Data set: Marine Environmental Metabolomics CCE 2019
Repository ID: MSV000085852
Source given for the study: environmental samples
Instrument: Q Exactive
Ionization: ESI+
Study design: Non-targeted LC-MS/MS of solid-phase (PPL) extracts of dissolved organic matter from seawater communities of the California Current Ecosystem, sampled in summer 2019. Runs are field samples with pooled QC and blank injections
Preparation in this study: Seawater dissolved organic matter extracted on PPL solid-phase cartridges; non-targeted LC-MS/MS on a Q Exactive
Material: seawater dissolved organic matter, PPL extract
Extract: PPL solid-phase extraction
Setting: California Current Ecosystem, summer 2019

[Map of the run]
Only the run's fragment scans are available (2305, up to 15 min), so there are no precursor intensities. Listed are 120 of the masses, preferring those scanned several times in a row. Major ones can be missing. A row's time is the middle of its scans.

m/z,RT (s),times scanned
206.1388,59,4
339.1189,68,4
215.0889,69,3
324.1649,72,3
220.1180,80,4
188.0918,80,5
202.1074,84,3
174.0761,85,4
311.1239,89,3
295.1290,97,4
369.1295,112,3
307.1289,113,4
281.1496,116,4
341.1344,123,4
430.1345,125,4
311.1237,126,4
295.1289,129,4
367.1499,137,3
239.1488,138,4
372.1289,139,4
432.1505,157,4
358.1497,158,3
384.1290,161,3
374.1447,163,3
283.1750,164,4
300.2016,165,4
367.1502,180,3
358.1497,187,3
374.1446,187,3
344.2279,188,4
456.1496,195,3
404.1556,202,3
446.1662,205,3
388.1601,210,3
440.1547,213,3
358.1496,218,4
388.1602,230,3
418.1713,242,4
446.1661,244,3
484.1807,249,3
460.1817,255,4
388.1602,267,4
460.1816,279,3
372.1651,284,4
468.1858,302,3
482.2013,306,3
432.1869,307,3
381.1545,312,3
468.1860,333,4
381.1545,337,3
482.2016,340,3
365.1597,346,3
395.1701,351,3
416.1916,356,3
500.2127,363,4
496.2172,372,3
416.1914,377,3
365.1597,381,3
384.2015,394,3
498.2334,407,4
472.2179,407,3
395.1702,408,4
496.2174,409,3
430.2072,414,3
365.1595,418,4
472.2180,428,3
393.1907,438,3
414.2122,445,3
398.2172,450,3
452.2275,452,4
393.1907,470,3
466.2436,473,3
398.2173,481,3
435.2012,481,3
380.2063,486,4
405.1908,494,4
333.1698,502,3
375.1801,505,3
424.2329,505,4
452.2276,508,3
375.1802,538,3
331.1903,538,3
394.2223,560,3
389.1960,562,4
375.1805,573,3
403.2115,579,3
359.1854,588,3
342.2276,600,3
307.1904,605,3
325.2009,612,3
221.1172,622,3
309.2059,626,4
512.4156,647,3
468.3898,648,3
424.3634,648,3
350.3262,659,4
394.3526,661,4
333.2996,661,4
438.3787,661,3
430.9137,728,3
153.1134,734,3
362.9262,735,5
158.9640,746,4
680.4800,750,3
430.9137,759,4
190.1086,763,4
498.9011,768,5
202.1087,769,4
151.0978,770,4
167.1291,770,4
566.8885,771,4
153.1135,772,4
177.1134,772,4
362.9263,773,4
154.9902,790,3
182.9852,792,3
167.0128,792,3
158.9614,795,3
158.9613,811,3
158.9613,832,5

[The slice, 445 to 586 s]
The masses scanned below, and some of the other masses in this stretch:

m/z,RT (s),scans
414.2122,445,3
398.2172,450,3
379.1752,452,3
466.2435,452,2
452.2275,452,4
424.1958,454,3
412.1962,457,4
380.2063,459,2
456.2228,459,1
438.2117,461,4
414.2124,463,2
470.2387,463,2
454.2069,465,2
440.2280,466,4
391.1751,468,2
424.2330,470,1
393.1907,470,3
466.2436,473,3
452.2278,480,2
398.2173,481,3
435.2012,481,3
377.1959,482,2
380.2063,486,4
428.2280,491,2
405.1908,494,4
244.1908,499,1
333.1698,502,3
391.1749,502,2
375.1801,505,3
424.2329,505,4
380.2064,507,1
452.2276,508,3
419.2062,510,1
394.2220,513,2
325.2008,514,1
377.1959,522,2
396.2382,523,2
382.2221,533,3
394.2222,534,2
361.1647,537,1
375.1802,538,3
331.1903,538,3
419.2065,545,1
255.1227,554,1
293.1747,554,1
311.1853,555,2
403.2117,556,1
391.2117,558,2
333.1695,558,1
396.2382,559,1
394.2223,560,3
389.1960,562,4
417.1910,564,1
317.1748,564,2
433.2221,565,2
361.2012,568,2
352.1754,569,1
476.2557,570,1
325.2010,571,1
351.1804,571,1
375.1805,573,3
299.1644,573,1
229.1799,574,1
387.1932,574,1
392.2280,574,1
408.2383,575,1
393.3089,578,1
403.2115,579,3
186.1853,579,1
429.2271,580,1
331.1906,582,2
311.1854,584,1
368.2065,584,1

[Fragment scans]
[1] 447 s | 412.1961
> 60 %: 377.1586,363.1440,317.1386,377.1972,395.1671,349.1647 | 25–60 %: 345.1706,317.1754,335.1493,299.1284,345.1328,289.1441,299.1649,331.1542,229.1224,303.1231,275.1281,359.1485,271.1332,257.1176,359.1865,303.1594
Likely formula C20H26O8 ([M+NH4]+, ion C20H30NO8+). Confidence 0.98.
Peaks: 229.1224 C15H17O2+; 271.1332 C17H19O3+; 275.1281 C16H19O4+; 289.1441 C17H21O4+; 299.1284 C18H19O4+; 299.1649 C19H23O3+; 303.1231 C17H19O5+; 303.1594 C18H23O4+; 317.1386 C18H21O5+; 317.1754 C19H25O4+; 331.1542 C19H23O5+; 335.1493 C18H23O6+; 349.1647 C19H25O6+; 363.1440 C19H23O7+

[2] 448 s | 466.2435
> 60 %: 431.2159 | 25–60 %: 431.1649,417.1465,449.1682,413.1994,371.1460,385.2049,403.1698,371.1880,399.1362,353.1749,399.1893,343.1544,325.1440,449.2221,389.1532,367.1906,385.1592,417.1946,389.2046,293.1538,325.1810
The ion is C24H36NO8+.

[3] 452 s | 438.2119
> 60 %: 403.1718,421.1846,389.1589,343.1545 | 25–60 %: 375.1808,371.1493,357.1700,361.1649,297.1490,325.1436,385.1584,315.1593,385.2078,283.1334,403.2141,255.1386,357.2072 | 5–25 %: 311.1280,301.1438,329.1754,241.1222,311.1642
Likely formula C22H28O8 ([M+NH4]+, ion C22H32NO8+). Confidence 0.97. Class: Prenol lipids.
Peaks: 241.1222 C16H17O2+; 255.1386 C17H19O2+; 297.1490 C19H21O3+; 301.1438 C18H21O4+; 311.1280 C19H19O4+; 311.1642 C20H23O3+; 315.1593 C19H23O4+; 325.1436 C20H21O4+; 329.1754 C20H25O4+; 343.1545 C20H23O5+; 357.1700 C21H25O5+; 361.1649 C20H25O6+; 371.1493 C21H23O6+; 375.1808 C21H27O6+

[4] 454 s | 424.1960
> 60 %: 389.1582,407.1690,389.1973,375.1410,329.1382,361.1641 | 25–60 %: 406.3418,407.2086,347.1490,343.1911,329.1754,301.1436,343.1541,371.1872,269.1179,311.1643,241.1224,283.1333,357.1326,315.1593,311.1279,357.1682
Likely formula C21H26O8 ([M+NH4]+, ion C21H30NO8+).

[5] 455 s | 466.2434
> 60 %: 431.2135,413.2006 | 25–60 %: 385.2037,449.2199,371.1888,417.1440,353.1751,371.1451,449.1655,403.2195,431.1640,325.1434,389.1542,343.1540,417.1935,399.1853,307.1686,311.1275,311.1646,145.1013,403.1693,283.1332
Likely formula C24H32O8 ([M+NH4]+, ion C24H36NO8+).

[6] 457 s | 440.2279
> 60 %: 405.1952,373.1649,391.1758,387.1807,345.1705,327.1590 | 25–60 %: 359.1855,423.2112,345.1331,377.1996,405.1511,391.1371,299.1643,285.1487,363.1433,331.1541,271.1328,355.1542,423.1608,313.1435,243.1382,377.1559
Likely formula C22H30O8 ([M+NH4]+, ion C22H34NO8+). Confidence 0.98.
Peaks: 243.1382 C16H19O2+; 299.1643 C19H23O3+; 313.1435 C19H21O4+; 327.1590 C20H23O4+; 331.1541 C19H23O5+; 345.1331 C19H21O6+; 345.1705 C20H25O5+; 355.1542 C21H23O5+; 359.1855 C21H27O5+; 373.1649 C21H25O6+; 387.1807 C22H27O6+; 391.1758 C21H27O7+

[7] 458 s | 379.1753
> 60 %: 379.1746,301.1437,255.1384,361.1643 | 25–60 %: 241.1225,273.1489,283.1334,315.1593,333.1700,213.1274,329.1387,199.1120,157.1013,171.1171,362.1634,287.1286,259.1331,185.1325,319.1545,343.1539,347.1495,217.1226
Likely formula C20H26O7 ([M+H]+, ion C20H27O7+). Confidence 0.89.
Peaks: 157.1013 C12H13+; 171.1171 C13H15+; 185.1325 C14H17+; 199.1120 C14H15O+; 213.1274 C15H17O+; 217.1226 C14H17O2+; 241.1225 C16H17O2+; 255.1384 C17H19O2+; 259.1331 C16H19O3+; 273.1489 C17H21O3+; 283.1334 C18H19O3+; 287.1286 C17H19O4+; 301.1437 C18H21O4+; 315.1593 C19H23O4+; 319.1545 C18H23O5+; 329.1387 C19H21O5+; 333.1700 C19H25O5+; 343.1539 C20H23O5+; 347.1495 C19H23O6+; 379.1746 C20H27O7+ precursor

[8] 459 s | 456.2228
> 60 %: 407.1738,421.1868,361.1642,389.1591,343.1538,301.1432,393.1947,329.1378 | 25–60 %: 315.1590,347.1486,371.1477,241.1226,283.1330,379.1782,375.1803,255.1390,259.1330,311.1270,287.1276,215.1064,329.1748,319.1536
Likely formula C22H30O9 ([M+NH4]+, ion C22H34NO9+).

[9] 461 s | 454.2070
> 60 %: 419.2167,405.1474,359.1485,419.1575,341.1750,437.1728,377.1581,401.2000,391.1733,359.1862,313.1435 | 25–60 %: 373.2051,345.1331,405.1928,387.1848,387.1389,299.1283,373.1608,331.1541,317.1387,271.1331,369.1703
The ion is C22H32NO9+. This scan alone may not settle the call.

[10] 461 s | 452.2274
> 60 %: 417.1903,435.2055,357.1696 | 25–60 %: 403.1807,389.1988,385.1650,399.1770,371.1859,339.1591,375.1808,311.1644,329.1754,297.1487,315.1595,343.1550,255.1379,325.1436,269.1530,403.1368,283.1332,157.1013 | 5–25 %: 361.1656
Likely formula C23H30O8 ([M+NH4]+, ion C23H34NO8+).

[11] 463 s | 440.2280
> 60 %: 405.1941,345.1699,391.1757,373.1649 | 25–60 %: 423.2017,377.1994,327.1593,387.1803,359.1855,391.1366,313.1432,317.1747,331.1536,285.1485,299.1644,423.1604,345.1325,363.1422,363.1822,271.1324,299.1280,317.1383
Likely formula C22H30O8 ([M+NH4]+, ion C22H34NO8+).

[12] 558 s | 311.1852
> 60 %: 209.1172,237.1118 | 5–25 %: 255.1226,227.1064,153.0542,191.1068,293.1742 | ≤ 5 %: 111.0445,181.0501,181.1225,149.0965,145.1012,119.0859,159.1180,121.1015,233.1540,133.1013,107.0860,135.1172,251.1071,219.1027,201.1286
Likely formula C17H26O5 ([M+H]+, ion C17H27O5+). Confidence 0.80.
Peaks: 111.0445 C6H7O2+; 153.0542 C8H9O3+; 181.0501 C9H9O4+; 181.1225 C11H17O2+; 191.1068 C12H15O2+; 209.1172 C12H17O3+; 255.1226 C13H19O5+

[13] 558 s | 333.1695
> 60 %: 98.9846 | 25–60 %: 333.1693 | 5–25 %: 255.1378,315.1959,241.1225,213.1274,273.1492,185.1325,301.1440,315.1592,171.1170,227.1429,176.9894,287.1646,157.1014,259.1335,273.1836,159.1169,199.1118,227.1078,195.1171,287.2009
The ion is C19H25O5+. Confidence 0.99.
Peaks: 157.1014 C12H13+; 159.1169 C12H15+; 171.1170 C13H15+; 185.1325 C14H17+; 195.1171 C15H15+; 199.1118 C14H15O+; 213.1274 C15H17O+; 227.1078 C15H15O2+; 227.1429 C16H19O+; 241.1225 C16H17O2+; 255.1378 C17H19O2+; 259.1335 C16H19O3+; 273.1492 C17H21O3+; 287.1646 C18H23O3+; 301.1440 C18H21O4+; 315.1592 C19H23O4+; 333.1693 C19H25O5+ precursor

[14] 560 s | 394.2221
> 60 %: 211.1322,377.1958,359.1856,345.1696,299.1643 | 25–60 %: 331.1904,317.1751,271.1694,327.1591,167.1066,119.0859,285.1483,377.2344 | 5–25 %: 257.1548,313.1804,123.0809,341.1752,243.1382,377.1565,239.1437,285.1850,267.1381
Likely formula C21H28O6 ([M+NH4]+, ion C21H32NO6+). Confidence 0.96.
Peaks: 119.0859 C9H11+; 123.0809 C8H11O+; 167.1066 C10H15O2+; 243.1382 C16H19O2+; 257.1548 C17H21O2+; 267.1381 C18H19O2+; 271.1694 C18H23O2+; 285.1850 C19H25O2+; 299.1643 C19H23O3+; 313.1804 C20H25O3+; 317.1751 C19H25O4+; 327.1591 C20H23O4+; 331.1904 C20H27O4+; 341.1752 C21H25O4+; 345.1696 C20H25O5+; 359.1856 C21H27O5+; 377.1958 C21H29O6+

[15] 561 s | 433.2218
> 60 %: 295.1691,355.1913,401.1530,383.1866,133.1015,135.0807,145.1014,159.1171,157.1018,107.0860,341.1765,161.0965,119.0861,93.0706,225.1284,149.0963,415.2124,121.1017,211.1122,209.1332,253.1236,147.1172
Likely formula C24H32O7 ([M+H]+, ion C24H33O7+). Confidence 0.71.
Peaks: 93.0706 C7H9+; 107.0860 C8H11+; 119.0861 C9H11+; 121.1017 C9H13+; 133.1015 C10H13+; 135.0807 C9H11O+; 145.1014 C11H13+; 147.1172 C11H15+; 149.0963 C10H13O+; 157.1018 C12H13+; 159.1171 C12H15+; 161.0965 C11H13O+; 209.1332 C16H17+; 211.1122 C15H15O+; 225.1284 C16H17O+; 253.1236 C17H17O2+; 295.1691 C20H23O2+; 341.1765 C21H25O4+; 355.1913 C22H27O4+; 383.1866 C23H27O5+; 415.2124 C24H31O6+

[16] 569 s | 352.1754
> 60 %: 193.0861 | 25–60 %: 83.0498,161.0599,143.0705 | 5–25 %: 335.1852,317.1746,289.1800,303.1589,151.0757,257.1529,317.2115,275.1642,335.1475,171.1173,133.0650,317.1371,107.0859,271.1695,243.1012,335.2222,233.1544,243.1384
Likely formula C18H22O6 ([M+NH4]+, ion C18H26NO6+). Confidence 0.87.
Peaks: 83.0498 C5H7O+; 107.0859 C8H11+; 133.0650 C9H9O+; 143.0705 C7H11O3+; 151.0757 C9H11O2+; 161.0599 C10H9O2+; 171.1173 C13H15+; 193.0861 C11H13O3+; 233.1544 C15H21O2+; 243.1384 C16H19O2+; 275.1642 C17H23O3+

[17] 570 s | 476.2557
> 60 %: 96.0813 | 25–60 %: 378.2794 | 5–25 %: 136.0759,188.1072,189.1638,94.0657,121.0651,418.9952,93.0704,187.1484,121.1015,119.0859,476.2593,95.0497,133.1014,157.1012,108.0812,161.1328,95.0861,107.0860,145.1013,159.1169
Mass differences fit H3PO4 to 378.2794. Small ions: 161.1328 C12H17+, 159.1169 C12H15+, 157.1012 C12H13+, 145.1013 C11H13+, 136.0759 C8H10NO+, 133.1014 C10H13+, 121.1015 C9H13+, 121.0651 C8H9O+, 119.0859 C9H11+, 108.0812 C7H10N+, 107.0860 C8H11+, 96.0813 C6H10N+, 95.0861 C7H11+, 95.0497 C6H7O+, 94.0657 C6H8N+, 93.0704 C7H9+. Commonly read as 136.0759 (tyrosine immonium), though other structures fit. Candidate ion formulas, none certain: C26H39NO5P+ 0.23. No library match.

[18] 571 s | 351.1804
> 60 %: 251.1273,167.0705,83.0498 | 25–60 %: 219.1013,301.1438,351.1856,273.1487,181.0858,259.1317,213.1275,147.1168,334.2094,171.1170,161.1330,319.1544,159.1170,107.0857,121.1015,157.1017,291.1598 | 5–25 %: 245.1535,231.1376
Mass differences fit CH4O to 319.1544, C2H4O2 to 291.1598, C6H12O6 to 171.1170. Small ions: 171.1170 C13H15+, 161.1330 C12H17+, 159.1170 C12H15+, 157.1017 C12H13+, 147.1168 C11H15+, 121.1015 C9H13+, 107.0857 C8H11+, 83.0498 C5H7O+. Formula: undetermined. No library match.

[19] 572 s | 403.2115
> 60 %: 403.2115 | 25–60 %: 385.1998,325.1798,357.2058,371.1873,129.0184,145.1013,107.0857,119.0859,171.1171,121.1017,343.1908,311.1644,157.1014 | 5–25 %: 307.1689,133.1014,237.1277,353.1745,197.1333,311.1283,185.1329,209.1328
The ion is C23H31O6+. Confidence 1.00.
Peaks: 107.0857 C8H11+; 119.0859 C9H11+; 121.1017 C9H13+; 129.0184 C5H5O4+; 133.1014 C10H13+; 145.1013 C11H13+; 157.1014 C12H13+; 171.1171 C13H15+; 185.1329 C14H17+; 197.1333 C15H17+; 209.1328 C16H17+; 237.1277 C17H17O+; 311.1644 C20H23O3+; 325.1798 C21H25O3+; 343.1908 C21H27O4+; 357.2058 C22H29O4+; 371.1873 C22H27O5+; 403.2115 C23H31O6+ precursor

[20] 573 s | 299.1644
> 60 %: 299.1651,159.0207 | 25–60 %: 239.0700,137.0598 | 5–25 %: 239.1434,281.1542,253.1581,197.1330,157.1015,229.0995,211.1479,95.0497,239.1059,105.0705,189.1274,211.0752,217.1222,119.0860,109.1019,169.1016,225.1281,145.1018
The ion is C19H23O3+. Confidence 1.00.
Peaks: 95.0497 C6H7O+; 105.0705 C8H9+; 109.1019 C8H13+; 119.0860 C9H11+; 137.0598 C8H9O2+; 145.1018 C11H13+; 157.1015 C12H13+; 169.1016 C13H13+; 189.1274 C13H17O+; 197.1330 C15H17+; 211.0752 C14H11O2+; 211.1479 C16H19+; 217.1222 C14H17O2+; 225.1281 C16H17O+; 239.1434 C17H19O+; 281.1542 C19H21O2+; 299.1651 C19H23O3+ precursor

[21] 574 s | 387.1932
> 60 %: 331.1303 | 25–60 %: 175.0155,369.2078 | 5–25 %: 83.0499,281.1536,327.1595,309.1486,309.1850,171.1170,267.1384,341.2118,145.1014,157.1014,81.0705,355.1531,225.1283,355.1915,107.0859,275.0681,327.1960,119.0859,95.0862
Tentative composition C21H27N2O5+. This scan alone may not settle the call. Confidence 0.54.
Peaks: 81.0705 C6H9+; 83.0499 C5H7O+; 95.0862 C7H11+; 107.0859 C8H11+; 119.0859 C9H11+; 145.1014 C11H13+; 157.1014 C12H13+; 171.1170 C13H15+; 225.1283 C16H17O+; 267.1384 C18H19O2+; 275.0681 C13H11N2O5+; 281.1536 C19H21O2+; 309.1486 C20H21O3+; 327.1595 C20H23O4+; 331.1303 C17H19N2O5+

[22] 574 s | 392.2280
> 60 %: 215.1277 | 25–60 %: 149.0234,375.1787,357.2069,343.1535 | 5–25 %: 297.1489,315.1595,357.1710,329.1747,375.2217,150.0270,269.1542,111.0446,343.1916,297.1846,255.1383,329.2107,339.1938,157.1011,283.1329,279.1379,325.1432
Likely formula C18H30O8 ([M+NH4]+, ion C18H34NO8+). Much of the strong signal is not assigned to this ion.

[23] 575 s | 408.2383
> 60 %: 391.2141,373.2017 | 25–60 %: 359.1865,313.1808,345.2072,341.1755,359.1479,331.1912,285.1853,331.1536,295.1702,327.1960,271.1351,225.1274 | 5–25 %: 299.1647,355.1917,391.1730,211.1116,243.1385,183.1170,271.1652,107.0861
[M+NH4]+ of C22H30O6; a weak lead is COc1c(C(C)C)c(O)c(O)c2c1C(OC)C1OC(=O)C23CCCC(C)(C)C13 or something close to it. Confidence 0.52.
Peaks: 107.0861 C8H11+; 183.1170 C14H15+; 211.1116 C15H15O+; 243.1385 C16H19O2+; 285.1853 C19H25O2+; 295.1702 C20H23O2+; 299.1647 C19H23O3+; 313.1808 C20H25O3+; 327.1960 C21H27O3+; 331.1912 C20H27O4+; 341.1755 C21H25O4+; 345.2072 C21H29O4+; 355.1917 C22H27O4+; 359.1865 C21H27O5+; 373.2017 C22H29O5+; 391.2141 C22H31O6+

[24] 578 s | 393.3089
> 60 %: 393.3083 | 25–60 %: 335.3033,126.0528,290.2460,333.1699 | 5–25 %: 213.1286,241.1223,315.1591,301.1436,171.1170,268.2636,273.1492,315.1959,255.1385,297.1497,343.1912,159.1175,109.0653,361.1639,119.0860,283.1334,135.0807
[M+Na]+ of C21H42N2O3; a weak lead is Myristamidopropyl betaine, CCCCCCCCCCCCCC(=O)NCCC[N+](C)(C)CC(=O)[O-] or something close to it. This scan alone may not settle the call. Confidence 0.62.
Peaks: 109.0653 C7H9O+; 119.0860 C9H11+; 126.0528 C4H9NNaO2+; 135.0807 C9H11O+; 159.1175 C12H15+; 171.1170 C13H15+; 268.2636 C17H34NO+; 290.2460 C17H33NNaO+; 335.3033 C19H40N2NaO+; 393.3083 C21H42N2NaO3+ precursor

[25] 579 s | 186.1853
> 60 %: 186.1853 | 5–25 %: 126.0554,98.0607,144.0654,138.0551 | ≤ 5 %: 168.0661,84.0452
Tentative composition C11H24NO+. This scan alone may not settle the call.

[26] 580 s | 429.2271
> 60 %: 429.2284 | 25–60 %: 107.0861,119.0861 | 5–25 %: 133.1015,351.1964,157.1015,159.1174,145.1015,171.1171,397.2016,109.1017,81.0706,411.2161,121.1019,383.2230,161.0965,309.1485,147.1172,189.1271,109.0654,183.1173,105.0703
The ion is C25H33O6+. Confidence 0.99.
Peaks: 81.0706 C6H9+; 105.0703 C8H9+; 107.0861 C8H11+; 109.0654 C7H9O+; 109.1017 C8H13+; 119.0861 C9H11+; 121.1019 C9H13+; 133.1015 C10H13+; 145.1015 C11H13+; 147.1172 C11H15+; 157.1015 C12H13+; 159.1174 C12H15+; 161.0965 C11H13O+; 171.1171 C13H15+; 183.1173 C14H15+; 189.1271 C13H17O+; 309.1485 C20H21O3+; 351.1964 C23H27O3+; 383.2230 C24H31O4+; 397.2016 C24H29O5+; 429.2284 C25H33O6+ precursor

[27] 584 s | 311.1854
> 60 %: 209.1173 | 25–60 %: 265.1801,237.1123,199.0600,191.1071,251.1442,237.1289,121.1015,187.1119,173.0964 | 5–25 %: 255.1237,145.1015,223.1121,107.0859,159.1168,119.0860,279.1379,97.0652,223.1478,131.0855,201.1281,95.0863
Likely formula C17H26O5 ([M+H]+, ion C17H27O5+). Confidence 0.84.
Structure candidates for C17H26O5 [M+H]+, most likely first: 0.12 Botrydial, CC(=O)OC1CC(C)C(C=O)C2(O)C1C(C)(C)CC2(C)C=O; 0.04 diethyl 5-hydroxy-7-methyladamantane-1,3-dicarboxylate, CCOC(=O)C12CC3(C)CC(O)(C1)CC(C(=O)OCC)(C3)C2; 0.84 none of these
Peaks: 95.0863 C7H11+; 97.0652 C6H9O+; 107.0859 C8H11+; 119.0860 C9H11+; 121.1015 C9H13+; 131.0855 C10H11+; 145.1015 C11H13+; 159.1168 C12H15+; 191.1071 C12H15O2+; 199.0600 C9H11O5+; 201.1281 C14H17O+; 209.1173 C12H17O3+; 223.1121 C16H15O+; 237.1123 C13H17O4+; 255.1237 C13H19O5+; 265.1801 C16H25O3+

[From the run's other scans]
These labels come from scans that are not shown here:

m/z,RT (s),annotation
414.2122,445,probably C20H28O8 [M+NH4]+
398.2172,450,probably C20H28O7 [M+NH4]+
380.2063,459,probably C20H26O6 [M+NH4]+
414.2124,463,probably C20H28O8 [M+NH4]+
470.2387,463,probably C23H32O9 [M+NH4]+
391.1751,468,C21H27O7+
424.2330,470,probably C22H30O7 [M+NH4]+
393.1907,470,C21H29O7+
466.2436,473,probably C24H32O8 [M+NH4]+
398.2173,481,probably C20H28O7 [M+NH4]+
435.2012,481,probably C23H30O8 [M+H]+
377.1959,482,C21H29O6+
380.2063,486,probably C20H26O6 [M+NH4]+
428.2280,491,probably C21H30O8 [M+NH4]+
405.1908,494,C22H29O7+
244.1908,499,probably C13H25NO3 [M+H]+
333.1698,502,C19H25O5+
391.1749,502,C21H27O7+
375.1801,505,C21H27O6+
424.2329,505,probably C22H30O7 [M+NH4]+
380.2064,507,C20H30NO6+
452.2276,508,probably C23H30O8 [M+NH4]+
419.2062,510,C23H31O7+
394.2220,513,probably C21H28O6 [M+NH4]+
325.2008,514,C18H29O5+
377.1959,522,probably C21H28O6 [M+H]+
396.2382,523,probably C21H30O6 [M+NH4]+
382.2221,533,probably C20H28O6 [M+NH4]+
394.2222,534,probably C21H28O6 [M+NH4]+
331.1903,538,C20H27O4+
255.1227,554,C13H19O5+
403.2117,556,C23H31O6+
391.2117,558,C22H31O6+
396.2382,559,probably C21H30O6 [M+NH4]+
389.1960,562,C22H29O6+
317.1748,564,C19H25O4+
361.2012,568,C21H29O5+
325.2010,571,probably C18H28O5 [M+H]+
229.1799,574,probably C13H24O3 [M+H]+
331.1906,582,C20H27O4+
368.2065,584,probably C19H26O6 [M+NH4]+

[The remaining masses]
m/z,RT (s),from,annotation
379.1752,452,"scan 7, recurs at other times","probably C20H26O7 [M+H]+ (perhaps background, or a peak's tail)"
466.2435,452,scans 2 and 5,probably C24H32O8 [M+NH4]+
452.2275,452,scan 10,probably C23H30O8 [M+NH4]+
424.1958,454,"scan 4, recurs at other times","probably C21H26O8 [M+NH4]+ (perhaps background, or a peak's tail)"
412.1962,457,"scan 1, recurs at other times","probably C20H26O8 [M+NH4]+ (perhaps background, or a peak's tail)"
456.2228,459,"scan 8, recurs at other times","probably C22H30O9 [M+NH4]+ (perhaps background, or a peak's tail)"
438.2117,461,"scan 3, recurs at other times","probably C22H28O8 [M+NH4]+ (perhaps background, or a peak's tail)"
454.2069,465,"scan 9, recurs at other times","probably C22H32NO9+ (perhaps background, or a peak's tail)"
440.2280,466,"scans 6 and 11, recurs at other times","probably C22H30O8 [M+NH4]+ (perhaps background, or a peak's tail)"
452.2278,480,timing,probably [M+NH4]+ of the molecule that gives 435.2012 (C23H30O8)
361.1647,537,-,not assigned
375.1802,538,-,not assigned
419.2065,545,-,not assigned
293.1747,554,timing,probably [M+H-H2O]+ of the molecule that gives 311.1853 (C17H26O5)
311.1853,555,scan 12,probably C17H26O5 [M+H]+
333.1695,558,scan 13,C19H25O5+
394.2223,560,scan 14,probably C21H28O6 [M+NH4]+
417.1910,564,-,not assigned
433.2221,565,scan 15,probably C24H32O7 [M+H]+
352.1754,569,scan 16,probably C18H22O6 [M+NH4]+
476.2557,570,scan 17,not assigned
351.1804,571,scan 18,not assigned
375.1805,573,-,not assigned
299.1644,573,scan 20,C19H23O3+
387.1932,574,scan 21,tentatively C21H27N2O5+
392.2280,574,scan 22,probably C18H30O8 [M+NH4]+ (the spectrum may be mixed)
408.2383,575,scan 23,"tentatively COc1c(C(C)C)c(O)c(O)c2c1C(OC)C1OC(=O)C23CCCC(C)(C)C13 or an isomer, C22H30O6 [M+NH4]+"
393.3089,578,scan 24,"tentatively Myristamidopropyl betaine or an isomer, C21H42N2O3 [M+Na]+, usually a lab contaminant"
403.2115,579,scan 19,C23H31O6+
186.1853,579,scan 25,tentatively C11H24NO+
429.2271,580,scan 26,C25H33O6+
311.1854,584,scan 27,probably C17H26O5 [M+H]+

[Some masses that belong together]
- At 481 s, 2 masses probably come from one molecule, C23H30O8: 435.2012 [M+H]+ and 452.2278 [M+NH4]+.
- At 555 s, 2 masses probably come from one molecule, C17H26O5: 311.1853 [M+H]+ and 293.1747 [M+H-H2O]+.